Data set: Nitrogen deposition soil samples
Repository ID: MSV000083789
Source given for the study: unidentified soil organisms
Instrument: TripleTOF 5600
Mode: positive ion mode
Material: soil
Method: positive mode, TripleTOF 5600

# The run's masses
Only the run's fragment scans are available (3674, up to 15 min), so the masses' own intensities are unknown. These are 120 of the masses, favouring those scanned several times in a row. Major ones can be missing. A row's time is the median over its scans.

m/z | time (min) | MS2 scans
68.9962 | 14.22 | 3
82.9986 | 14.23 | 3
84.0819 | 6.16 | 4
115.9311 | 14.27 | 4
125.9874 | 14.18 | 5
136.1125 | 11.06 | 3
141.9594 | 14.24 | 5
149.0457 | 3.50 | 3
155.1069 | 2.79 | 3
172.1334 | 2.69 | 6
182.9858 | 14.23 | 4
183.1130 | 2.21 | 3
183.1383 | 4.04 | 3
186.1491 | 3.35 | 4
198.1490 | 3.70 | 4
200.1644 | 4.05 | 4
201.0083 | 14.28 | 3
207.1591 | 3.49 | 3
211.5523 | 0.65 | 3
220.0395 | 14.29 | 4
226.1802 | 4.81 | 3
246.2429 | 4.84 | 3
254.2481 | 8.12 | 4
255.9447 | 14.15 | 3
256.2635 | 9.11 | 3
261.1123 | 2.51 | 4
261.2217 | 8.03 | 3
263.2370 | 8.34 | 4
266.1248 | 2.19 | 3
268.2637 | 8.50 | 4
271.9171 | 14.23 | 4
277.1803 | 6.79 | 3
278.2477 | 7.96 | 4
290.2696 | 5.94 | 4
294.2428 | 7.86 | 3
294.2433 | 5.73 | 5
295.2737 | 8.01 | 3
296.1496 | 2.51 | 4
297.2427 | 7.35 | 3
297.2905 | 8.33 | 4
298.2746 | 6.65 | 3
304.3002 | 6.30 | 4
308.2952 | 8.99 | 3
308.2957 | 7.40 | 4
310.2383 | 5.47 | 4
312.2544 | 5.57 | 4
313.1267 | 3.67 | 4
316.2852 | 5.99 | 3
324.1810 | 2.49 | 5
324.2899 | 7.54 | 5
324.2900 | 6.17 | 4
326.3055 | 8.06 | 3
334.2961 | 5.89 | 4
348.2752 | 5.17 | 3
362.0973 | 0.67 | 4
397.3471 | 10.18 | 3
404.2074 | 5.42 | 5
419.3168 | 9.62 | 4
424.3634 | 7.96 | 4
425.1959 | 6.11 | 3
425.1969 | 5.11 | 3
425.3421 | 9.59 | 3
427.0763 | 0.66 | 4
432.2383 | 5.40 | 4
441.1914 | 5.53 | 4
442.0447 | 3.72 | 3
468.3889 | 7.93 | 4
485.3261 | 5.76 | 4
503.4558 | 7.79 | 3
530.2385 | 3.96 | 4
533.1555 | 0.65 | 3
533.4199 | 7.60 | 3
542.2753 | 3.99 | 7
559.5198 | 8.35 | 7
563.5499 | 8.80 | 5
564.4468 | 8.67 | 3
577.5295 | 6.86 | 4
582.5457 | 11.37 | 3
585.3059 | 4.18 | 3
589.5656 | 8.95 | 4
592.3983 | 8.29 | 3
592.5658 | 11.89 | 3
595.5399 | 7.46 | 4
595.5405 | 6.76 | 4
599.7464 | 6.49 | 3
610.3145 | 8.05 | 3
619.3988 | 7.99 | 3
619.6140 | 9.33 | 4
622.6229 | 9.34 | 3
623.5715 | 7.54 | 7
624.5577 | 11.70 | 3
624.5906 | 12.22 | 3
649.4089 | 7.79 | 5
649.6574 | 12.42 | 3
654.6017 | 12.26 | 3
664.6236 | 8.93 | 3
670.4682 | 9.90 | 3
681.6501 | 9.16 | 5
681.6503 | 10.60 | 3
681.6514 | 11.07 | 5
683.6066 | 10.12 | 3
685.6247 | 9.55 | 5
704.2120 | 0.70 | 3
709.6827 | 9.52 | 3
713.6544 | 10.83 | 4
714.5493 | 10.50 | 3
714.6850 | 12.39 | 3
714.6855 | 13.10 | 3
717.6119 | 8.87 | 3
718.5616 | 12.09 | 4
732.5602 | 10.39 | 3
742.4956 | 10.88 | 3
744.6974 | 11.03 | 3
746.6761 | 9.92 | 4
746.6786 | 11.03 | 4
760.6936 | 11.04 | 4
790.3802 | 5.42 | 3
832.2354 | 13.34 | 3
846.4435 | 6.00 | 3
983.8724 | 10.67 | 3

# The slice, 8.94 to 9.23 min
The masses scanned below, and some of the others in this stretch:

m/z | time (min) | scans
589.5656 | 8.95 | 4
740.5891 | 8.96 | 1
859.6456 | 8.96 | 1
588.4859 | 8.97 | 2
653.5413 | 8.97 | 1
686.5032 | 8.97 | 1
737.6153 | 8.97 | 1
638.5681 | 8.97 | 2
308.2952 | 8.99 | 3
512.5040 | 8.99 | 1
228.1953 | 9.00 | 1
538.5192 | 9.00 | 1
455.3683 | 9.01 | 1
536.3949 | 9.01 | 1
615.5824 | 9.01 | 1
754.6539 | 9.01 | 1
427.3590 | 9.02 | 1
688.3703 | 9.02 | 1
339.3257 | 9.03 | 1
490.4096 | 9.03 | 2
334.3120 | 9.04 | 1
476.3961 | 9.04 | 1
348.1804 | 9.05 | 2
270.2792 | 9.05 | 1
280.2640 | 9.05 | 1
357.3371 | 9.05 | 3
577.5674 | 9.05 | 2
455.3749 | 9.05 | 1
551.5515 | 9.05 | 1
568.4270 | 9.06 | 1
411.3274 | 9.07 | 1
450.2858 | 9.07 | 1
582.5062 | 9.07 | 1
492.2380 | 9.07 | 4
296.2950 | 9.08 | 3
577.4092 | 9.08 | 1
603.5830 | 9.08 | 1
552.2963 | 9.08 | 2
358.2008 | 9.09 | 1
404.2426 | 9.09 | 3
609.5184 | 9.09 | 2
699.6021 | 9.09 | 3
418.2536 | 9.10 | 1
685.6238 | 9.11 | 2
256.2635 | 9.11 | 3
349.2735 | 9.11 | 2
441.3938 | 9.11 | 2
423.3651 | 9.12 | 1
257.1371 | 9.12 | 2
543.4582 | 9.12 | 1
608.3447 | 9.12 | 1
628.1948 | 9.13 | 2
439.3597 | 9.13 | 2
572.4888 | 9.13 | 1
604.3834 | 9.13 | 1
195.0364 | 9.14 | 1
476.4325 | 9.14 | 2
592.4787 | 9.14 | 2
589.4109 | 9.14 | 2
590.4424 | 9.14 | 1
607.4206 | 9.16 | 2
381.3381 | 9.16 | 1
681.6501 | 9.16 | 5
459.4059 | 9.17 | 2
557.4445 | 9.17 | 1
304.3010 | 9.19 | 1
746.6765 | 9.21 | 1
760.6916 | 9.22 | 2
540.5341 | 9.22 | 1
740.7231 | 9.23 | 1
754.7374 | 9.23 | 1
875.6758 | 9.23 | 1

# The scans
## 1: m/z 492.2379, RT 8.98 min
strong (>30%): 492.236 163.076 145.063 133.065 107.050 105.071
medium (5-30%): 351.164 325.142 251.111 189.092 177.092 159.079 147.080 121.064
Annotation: C29H34NO6+; most likely C29H30O6 as [M+NH4]+. No structure assigned. Confidence 0.94.
Structure candidates for C29H30O6 [M+NH4]+, most likely first: c1ccc(OCC2CO2)c(Cc2cccc(Cc3ccccc3OCC3CO3)c2OCC2CO2)c1 9%; CC(c1ccc(OCC2CO2)cc1)(c1ccc(OCC2CO2)cc1)c1ccc(OCC2CO2)cc1 6%; c1cc(OCC2CO2)ccc1Cc1ccc(Cc2ccc(OCC3CO3)cc2)c(OCC2CO2)c1 4%; none of these 81%
Annotated peaks: 492.236 = C29H34NO6+ precursor; 325.142 = C20H21O4+ loss of C9H13NO2; 189.092 = C12H13O2+; 177.092 = C11H13O2+; 163.076 = C10H11O2+; 147.080 = C10H11O+; 133.065 = C9H9O+; 121.064 = C8H9O+; 107.050 = C7H7O+; 105.071 = C8H9+

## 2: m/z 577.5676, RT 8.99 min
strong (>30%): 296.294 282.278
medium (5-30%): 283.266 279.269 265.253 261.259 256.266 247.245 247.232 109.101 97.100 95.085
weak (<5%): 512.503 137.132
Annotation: Ion formula probably C37H73N2O2+. Confidence 0.54.
Annotated peaks: 296.294 = C19H38NO+; 283.266 = C18H35O2+; 282.278 = C18H36NO+; 279.269 = C19H35O+; 265.253 = C18H33O+; 261.259 = C19H33+; 256.266 = C16H34NO+; 137.132 = C10H17+; 109.101 = C8H13+; 97.100 = C7H13+; 95.085 = C7H11+

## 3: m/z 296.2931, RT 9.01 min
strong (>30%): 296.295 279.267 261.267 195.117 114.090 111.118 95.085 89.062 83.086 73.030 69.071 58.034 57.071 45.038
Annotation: Ion formula probably C19H38NO+. A better scan would help confirm this.

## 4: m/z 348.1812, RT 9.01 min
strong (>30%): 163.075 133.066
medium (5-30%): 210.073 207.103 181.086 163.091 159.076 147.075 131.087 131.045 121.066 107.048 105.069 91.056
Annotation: C19H26NO5+; most likely C19H22O5 as [M+NH4]+. No structure assigned. Confidence 0.73.
Structure candidates for C19H22O5 [M+NH4]+, most likely first: OCC(O)COc1ccc(Cc2ccc(OCC3CO3)cc2)cc1 13%; OCC(O)COc1ccccc1Cc1ccccc1OCC1CO1 6%; OCC(O)COc1ccccc1Cc1ccc(OCC2CO2)cc1 5%; none of these 76%
Annotated peaks: 207.103 = C12H15O3+ loss of C7H11NO2; 181.086 = C10H13O3+ loss of C9H13NO2; 163.075 = C10H11O2+ loss of C9H15NO3; 133.066 = C9H9O+; 131.087 = C10H11+; 121.066 = C8H9O+; 107.048 = C7H7O+; 105.069 = C8H9+; 91.056 = C7H7+

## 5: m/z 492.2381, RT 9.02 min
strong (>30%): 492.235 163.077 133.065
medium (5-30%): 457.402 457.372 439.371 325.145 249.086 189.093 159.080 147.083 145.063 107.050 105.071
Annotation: C29H34NO6+; most likely C29H30O6 as [M+NH4]+. No structure assigned. Confidence 0.95.
Annotated peaks: 492.235 = C29H34NO6+ precursor; 325.145 = C20H21O4+ loss of C9H13NO2; 189.093 = C12H13O2+; 163.077 = C10H11O2+; 159.080 = C11H11O+; 133.065 = C9H9O+; 107.050 = C7H7O+; 105.071 = C8H9+

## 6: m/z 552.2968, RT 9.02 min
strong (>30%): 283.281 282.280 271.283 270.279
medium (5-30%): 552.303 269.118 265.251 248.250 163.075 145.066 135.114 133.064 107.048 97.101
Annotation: Ion formula probably C32H42NO7+. A better scan would help confirm this.

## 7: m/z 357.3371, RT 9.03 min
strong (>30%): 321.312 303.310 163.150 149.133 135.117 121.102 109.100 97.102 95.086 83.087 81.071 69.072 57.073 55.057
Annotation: C22H45O3+; most likely C22H44O3 as [M+H]+. No structure assigned. Confidence 0.98.
Annotated peaks: 163.150 = C12H19+; 149.133 = C11H17+; 135.117 = C10H15+; 121.102 = C9H13+; 109.100 = C8H13+; 97.102 = C7H13+; 95.086 = C7H11+; 81.071 = C6H9+

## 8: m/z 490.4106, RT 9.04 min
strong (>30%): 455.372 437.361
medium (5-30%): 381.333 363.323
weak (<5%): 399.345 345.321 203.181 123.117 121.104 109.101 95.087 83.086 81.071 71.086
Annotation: A weak lead: MG 24:1;O2, C27H52O6, [M+NH4]+. Confidence 0.54.
Annotated peaks: 455.372 = C27H51O5+ loss of H2O + NH3; 437.361 = C27H49O4+ loss of 2 H2O + NH3; 109.101 = C8H13+; 95.087 = C7H11+

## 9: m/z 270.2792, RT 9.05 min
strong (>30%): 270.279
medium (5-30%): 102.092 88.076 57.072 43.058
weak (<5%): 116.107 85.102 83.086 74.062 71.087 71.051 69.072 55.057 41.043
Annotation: Tentatively Heptadecanamide, CCCCCCCCCCCCCCCCC(N)=O or a related isomer (C17H35NO, [M+H]+). Confidence 0.56.
Annotated peaks: 270.279 = C17H36NO+ precursor; 116.107 = C6H14NO+ loss of C11H22; 102.092 = C5H12NO+ loss of C12H24; 88.076 = C4H10NO+ loss of C13H26; 85.102 = C6H13+ loss of C11H23NO; 83.086 = C6H11+ loss of C11H25NO; 71.087 = C5H11+ loss of C12H25NO

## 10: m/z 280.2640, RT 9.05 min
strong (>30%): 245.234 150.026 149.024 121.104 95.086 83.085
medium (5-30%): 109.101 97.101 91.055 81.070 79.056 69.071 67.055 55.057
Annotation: Composition C18H34NO+; not identified further. Possibly formed in the source. Much of the strong signal is not assigned to this ion.

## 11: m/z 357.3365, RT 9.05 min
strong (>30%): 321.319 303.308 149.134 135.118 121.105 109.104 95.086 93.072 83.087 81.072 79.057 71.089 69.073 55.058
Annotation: Composition C22H45O3+; not identified further. A better scan would help confirm this.

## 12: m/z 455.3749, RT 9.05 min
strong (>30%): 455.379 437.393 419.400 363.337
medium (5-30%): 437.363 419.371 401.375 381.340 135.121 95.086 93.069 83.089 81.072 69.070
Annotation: Comes out with scan 8, and the two masses fit one molecule, C27H52O6, as [M+NH4]+ there and [M+H-H2O]+ here. Going by this scan only: Mass differences fit H2O to 437.363, HCl to 419.400. Small ions: 95.086 C7H11+, 69.070 C5H9+. No confident formula. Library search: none.

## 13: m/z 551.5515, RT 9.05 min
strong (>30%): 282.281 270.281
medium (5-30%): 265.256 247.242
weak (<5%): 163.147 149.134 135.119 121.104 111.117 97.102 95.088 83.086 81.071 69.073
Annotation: Composition C35H71N2O2+; not identified further. Confidence 0.99.
Annotated peaks: 282.281 = C18H36NO+; 270.281 = C17H36NO+; 265.256 = C18H33O+; 247.242 = C18H31+

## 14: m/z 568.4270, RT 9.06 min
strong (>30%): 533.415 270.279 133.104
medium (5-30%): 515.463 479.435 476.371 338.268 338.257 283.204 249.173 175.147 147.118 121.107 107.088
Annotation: No confident formula. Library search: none.

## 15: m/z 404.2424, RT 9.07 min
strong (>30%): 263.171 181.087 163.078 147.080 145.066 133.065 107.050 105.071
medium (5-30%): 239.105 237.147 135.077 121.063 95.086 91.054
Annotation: Composition C23H34NO5+; not identified further. Confidence 0.98.
Annotated peaks: 237.147 = C14H21O3+ loss of C9H13NO2; 181.087 = C10H13O3+; 147.080 = C10H11O+; 145.066 = C10H9O+; 133.065 = C9H9O+; 107.050 = C7H7O+; 105.071 = C8H9+; 95.086 = C7H11+; 91.054 = C7H7+

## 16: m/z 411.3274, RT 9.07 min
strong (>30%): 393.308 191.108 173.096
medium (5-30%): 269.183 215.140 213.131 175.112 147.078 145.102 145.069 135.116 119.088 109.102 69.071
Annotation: Small ions: 145.102 C11H13+, 109.102 C8H13+, 69.071 C5H9+. No confident formula. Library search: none.

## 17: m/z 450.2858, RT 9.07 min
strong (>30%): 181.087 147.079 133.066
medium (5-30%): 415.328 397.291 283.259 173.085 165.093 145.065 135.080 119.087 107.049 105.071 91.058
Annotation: C25H40NO6+; most likely C25H36O6 as [M+NH4]+. No structure assigned. Confidence 0.96. Likely class: Benzene and substituted derivatives.
Annotated peaks: 181.087 = C10H13O3+; 165.093 = C10H13O2+; 145.065 = C10H9O+; 135.080 = C9H11O+; 133.066 = C9H9O+; 119.087 = C9H11+; 107.049 = C7H7O+; 105.071 = C8H9+

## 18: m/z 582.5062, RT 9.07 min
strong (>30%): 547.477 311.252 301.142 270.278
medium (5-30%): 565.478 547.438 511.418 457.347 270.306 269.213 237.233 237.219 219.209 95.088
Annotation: Ion formula probably C35H68NO5+.

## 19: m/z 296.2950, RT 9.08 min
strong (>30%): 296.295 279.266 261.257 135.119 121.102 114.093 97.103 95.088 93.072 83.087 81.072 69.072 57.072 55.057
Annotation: Composition C19H38NO+; not identified further. A better scan would help confirm this. Much of the strong signal is not assigned to this ion.

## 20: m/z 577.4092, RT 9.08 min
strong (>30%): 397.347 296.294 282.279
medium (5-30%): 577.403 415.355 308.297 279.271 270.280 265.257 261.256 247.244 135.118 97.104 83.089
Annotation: Mass differences fit C6H12O6 to 397.347. Small ions: 135.118 C10H15+. No confident formula. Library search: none.

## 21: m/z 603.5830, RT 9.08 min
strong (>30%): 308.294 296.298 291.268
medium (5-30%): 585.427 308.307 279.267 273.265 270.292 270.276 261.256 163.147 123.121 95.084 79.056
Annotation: Tentative formulas, best first: C39H75N2O2+, score 0.67. The first would be C39H74N2O2 as [M+H]+. If C39H75N2O2+: fragments: 308.294 C20H38NO+, 296.298 C19H38NO+, 291.268 C20H35O+, 279.267 C19H35O+, 163.147 C12H19+, 95.084 C7H11+, 79.056 C6H7+. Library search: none.

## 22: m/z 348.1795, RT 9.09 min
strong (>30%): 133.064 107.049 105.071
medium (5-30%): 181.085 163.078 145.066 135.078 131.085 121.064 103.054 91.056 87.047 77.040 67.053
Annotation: C19H26NO5+; most likely C19H22O5 as [M+NH4]+. No structure assigned. Confidence 0.73.
Structure candidates for C19H22O5 [M+NH4]+, most likely first: OCC(O)COc1ccc(Cc2ccc(OCC3CO3)cc2)cc1 13%; OCC(O)COc1ccccc1Cc1ccccc1OCC1CO1 6%; OCC(O)COc1ccccc1Cc1ccc(OCC2CO2)cc1 5%; none of these 76%
Annotated peaks: 181.085 = C10H13O3+ loss of C9H13NO2; 145.066 = C10H9O+; 133.064 = C9H9O+; 131.085 = C10H11+; 121.064 = C8H9O+; 107.049 = C7H7O+; 105.071 = C8H9+; 103.054 = C8H7+; 77.040 = C6H5+

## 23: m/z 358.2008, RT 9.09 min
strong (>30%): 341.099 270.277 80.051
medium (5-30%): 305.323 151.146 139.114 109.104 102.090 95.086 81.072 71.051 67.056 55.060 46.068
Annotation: Small ions: 81.072 C6H9+, 80.051 C5H6N+. No confident formula. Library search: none.

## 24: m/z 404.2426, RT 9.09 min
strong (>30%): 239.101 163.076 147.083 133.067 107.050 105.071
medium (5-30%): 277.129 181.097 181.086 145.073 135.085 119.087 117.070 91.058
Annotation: C23H34NO5+; most likely C23H33NO5 as [M+H]+. No structure assigned. Confidence 0.86.
Annotated peaks: 181.086 = C10H13O3+; 163.076 = C10H11O2+; 119.087 = C9H11+; 117.070 = C9H9+; 107.050 = C7H7O+; 105.071 = C8H9+

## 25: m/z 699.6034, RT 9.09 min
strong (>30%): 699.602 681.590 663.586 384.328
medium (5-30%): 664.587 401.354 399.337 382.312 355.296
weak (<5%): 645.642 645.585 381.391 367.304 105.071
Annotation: Ion formula probably C44H79N2O4+. This ion alone may not settle the call. Confidence 0.57.
Annotated peaks: 699.602 = C44H79N2O4+ precursor; 681.590 = C44H77N2O3+ loss of H2O; 663.586 = C44H75N2O2+ loss of 2 H2O; 401.354 = C26H45N2O+; 399.337 = C26H43N2O+; 384.328 = C26H42NO+; 382.312 = C26H40NO+; 355.296 = C20H39N2O3+

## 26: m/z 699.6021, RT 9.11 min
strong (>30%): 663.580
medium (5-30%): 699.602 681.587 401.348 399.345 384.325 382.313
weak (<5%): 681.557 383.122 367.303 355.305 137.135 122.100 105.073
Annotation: Ion formula probably C44H79N2O4+. This ion alone may not settle the call. Confidence 0.64.
Annotated peaks: 699.602 = C44H79N2O4+ precursor; 663.580 = C44H75N2O2+ loss of 2 H2O; 399.345 = C24H47O4+; 384.325 = C26H42NO+; 382.313 = C26H40NO+

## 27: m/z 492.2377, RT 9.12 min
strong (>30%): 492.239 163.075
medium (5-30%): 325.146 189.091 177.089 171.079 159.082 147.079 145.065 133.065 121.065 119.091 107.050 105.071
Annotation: C29H34NO6+; most likely C29H30O6 as [M+NH4]+. No structure assigned. Confidence 0.94.
Structure candidates for C29H30O6 [M+NH4]+, most likely first: c1ccc(OCC2CO2)c(Cc2cccc(Cc3ccccc3OCC3CO3)c2OCC2CO2)c1 9%; CC(c1ccc(OCC2CO2)cc1)(c1ccc(OCC2CO2)cc1)c1ccc(OCC2CO2)cc1 6%; c1cc(OCC2CO2)ccc1Cc1ccc(Cc2ccc(OCC3CO3)cc2)c(OCC2CO2)c1 4%; none of these 81%
Annotated peaks: 492.239 = C29H34NO6+ precursor; 325.146 = C20H21O4+ loss of C9H13NO2; 189.091 = C12H13O2+; 163.075 = C10H11O2+; 159.082 = C11H11O+; 145.065 = C10H9O+; 133.065 = C9H9O+; 121.065 = C8H9O+; 107.050 = C7H7O+; 105.071 = C8H9+

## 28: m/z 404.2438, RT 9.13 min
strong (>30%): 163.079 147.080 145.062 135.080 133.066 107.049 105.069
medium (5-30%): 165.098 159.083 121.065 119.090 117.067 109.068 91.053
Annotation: Composition C23H34NO5+; not identified further. Confidence 0.98.
Annotated peaks: 147.080 = C10H11O+; 135.080 = C9H11O+; 133.066 = C9H9O+; 121.065 = C8H9O+; 107.049 = C7H7O+; 105.069 = C8H9+; 91.053 = C7H7+

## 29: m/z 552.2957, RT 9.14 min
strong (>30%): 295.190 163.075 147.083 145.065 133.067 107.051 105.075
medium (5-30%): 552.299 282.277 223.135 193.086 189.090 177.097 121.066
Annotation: No confident formula. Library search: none.

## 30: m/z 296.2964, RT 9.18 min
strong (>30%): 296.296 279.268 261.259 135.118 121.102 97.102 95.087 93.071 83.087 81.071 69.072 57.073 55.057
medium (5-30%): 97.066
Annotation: Composition C19H38NO+; not identified further. Confidence 1.00.
Annotated peaks: 296.296 = C19H38NO+ precursor; 279.268 = C19H35O+ loss of NH3; 261.259 = C19H33+ loss of H2O + NH3; 135.118 = C10H15+; 121.102 = C9H13+; 97.102 = C7H13+ loss of C12H25NO; 97.066 = C6H9O+ loss of C13H29N; 95.087 = C7H11+; 93.071 = C7H9+; 83.087 = C6H11+; 81.071 = C6H9+

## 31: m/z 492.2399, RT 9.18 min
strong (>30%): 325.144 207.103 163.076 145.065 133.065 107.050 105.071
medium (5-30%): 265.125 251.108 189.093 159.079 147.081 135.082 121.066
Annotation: Small ions: 105.071 C8H9+. No confident formula. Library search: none.

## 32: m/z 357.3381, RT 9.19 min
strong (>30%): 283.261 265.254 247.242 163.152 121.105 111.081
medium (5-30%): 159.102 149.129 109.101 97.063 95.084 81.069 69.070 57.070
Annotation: Ion formula probably C22H45O3+. Much of the strong signal is not assigned to this ion.

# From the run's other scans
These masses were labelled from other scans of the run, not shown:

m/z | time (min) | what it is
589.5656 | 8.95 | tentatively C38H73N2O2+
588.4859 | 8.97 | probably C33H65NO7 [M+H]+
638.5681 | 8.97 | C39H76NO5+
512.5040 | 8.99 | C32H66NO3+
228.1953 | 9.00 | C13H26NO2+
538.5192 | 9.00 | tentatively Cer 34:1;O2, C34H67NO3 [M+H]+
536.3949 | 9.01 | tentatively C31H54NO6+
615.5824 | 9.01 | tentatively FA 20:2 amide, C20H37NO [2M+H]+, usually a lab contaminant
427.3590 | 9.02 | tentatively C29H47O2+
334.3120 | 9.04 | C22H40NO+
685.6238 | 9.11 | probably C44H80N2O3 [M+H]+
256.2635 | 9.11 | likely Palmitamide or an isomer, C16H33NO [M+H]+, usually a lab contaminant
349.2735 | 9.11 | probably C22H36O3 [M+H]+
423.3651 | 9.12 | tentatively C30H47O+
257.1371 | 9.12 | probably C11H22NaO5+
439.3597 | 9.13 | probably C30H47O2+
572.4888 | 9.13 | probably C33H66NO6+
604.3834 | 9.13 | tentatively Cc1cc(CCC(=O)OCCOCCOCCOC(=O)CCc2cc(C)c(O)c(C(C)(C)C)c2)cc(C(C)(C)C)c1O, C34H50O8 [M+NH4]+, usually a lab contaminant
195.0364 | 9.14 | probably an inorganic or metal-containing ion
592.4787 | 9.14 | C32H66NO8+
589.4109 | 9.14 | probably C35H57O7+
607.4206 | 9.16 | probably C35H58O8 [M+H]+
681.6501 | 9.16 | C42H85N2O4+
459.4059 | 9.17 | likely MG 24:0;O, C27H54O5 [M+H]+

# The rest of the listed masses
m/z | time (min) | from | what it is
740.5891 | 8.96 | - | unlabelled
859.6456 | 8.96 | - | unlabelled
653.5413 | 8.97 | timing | probably [2M+K]+ of the molecule that gives 615.5824 (tentatively FA 20:2 amide), usually a lab contaminant
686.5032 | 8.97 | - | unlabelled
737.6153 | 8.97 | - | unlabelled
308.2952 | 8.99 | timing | probably [M+H]+ of the molecule that gives 615.5824 (tentatively FA 20:2 amide), usually a lab contaminant
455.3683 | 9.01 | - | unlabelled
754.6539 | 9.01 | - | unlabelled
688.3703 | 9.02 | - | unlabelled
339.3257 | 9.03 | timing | probably [M+H-H2O]+ of the molecule that gives 357.3371 (C22H44O3)
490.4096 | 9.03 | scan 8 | tentatively MG 24:1;O2, C27H52O6 [M+NH4]+
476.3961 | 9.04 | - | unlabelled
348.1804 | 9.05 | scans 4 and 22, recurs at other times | probably C19H22O5 [M+NH4]+ (perhaps background, or a peak's tail)
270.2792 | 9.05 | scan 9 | tentatively Heptadecanamide or an isomer, C17H35NO [M+H]+, usually a lab contaminant
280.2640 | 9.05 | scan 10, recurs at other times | probably C18H34NO+ (the spectrum may be mixed) (perhaps background, or a peak's tail)
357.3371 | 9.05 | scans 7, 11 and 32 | probably C22H44O3 [M+H]+
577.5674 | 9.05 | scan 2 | tentatively C37H73N2O2+
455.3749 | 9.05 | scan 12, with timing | probably [M+H-H2O]+ of the molecule that gives 490.4096 (tentatively MG 24:1;O2)
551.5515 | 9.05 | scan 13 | C35H71N2O2+
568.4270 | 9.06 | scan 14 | unlabelled
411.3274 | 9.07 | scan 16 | unlabelled
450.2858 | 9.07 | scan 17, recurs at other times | probably C25H36O6 [M+NH4]+ (perhaps background, or a peak's tail)
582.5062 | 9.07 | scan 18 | tentatively C35H68NO5+
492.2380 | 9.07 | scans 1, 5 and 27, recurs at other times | probably C29H30O6 [M+NH4]+ (perhaps background, or a peak's tail)
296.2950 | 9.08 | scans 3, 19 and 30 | tentatively C19H38NO+
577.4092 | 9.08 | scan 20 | unlabelled
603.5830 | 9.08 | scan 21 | unlabelled
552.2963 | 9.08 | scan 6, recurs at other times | tentatively C32H42NO7+ (perhaps background, or a peak's tail)
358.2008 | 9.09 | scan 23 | unlabelled
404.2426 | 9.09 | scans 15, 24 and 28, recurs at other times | probably C23H33NO5 [M+H]+ (perhaps background, or a peak's tail)
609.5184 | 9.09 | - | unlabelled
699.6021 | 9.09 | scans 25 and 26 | tentatively C44H79N2O4+
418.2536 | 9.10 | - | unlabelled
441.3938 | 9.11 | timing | probably [M+H-H2O]+ of the molecule that gives 459.4059 (likely MG 24:0;O)
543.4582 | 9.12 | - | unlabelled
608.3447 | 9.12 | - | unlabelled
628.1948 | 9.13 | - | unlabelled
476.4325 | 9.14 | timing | probably [M+NH4]+ of the molecule that gives 459.4059 (likely MG 24:0;O)
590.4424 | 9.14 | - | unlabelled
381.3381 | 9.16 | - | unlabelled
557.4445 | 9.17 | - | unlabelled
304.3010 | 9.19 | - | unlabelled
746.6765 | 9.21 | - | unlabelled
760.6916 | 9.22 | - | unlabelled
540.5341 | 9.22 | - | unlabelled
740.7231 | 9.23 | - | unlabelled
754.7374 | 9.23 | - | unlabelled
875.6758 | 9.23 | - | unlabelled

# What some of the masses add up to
- At 9.01 min, 3 masses probably come from one molecule, tentatively FA 20:2 amide (C20H37NO), usually a lab contaminant: 615.5824 [2M+H]+, 308.2952 [M+H]+ and 653.5413 [2M+K]+.
- At 9.03 min, 2 masses probably come from one molecule, tentatively MG 24:1;O2 (C27H52O6): 490.4096 [M+NH4]+ and 455.3749 [M+H-H2O]+.
- At 9.05 min, 2 masses probably come from one molecule, C22H44O3: 357.3371 [M+H]+ and 339.3257 [M+H-H2O]+.
- At 9.17 min, 3 masses probably come from one molecule, likely MG 24:0;O (C27H54O5): 459.4059 [M+H]+, 476.4325 [M+NH4]+ and 441.3938 [M+H-H2O]+.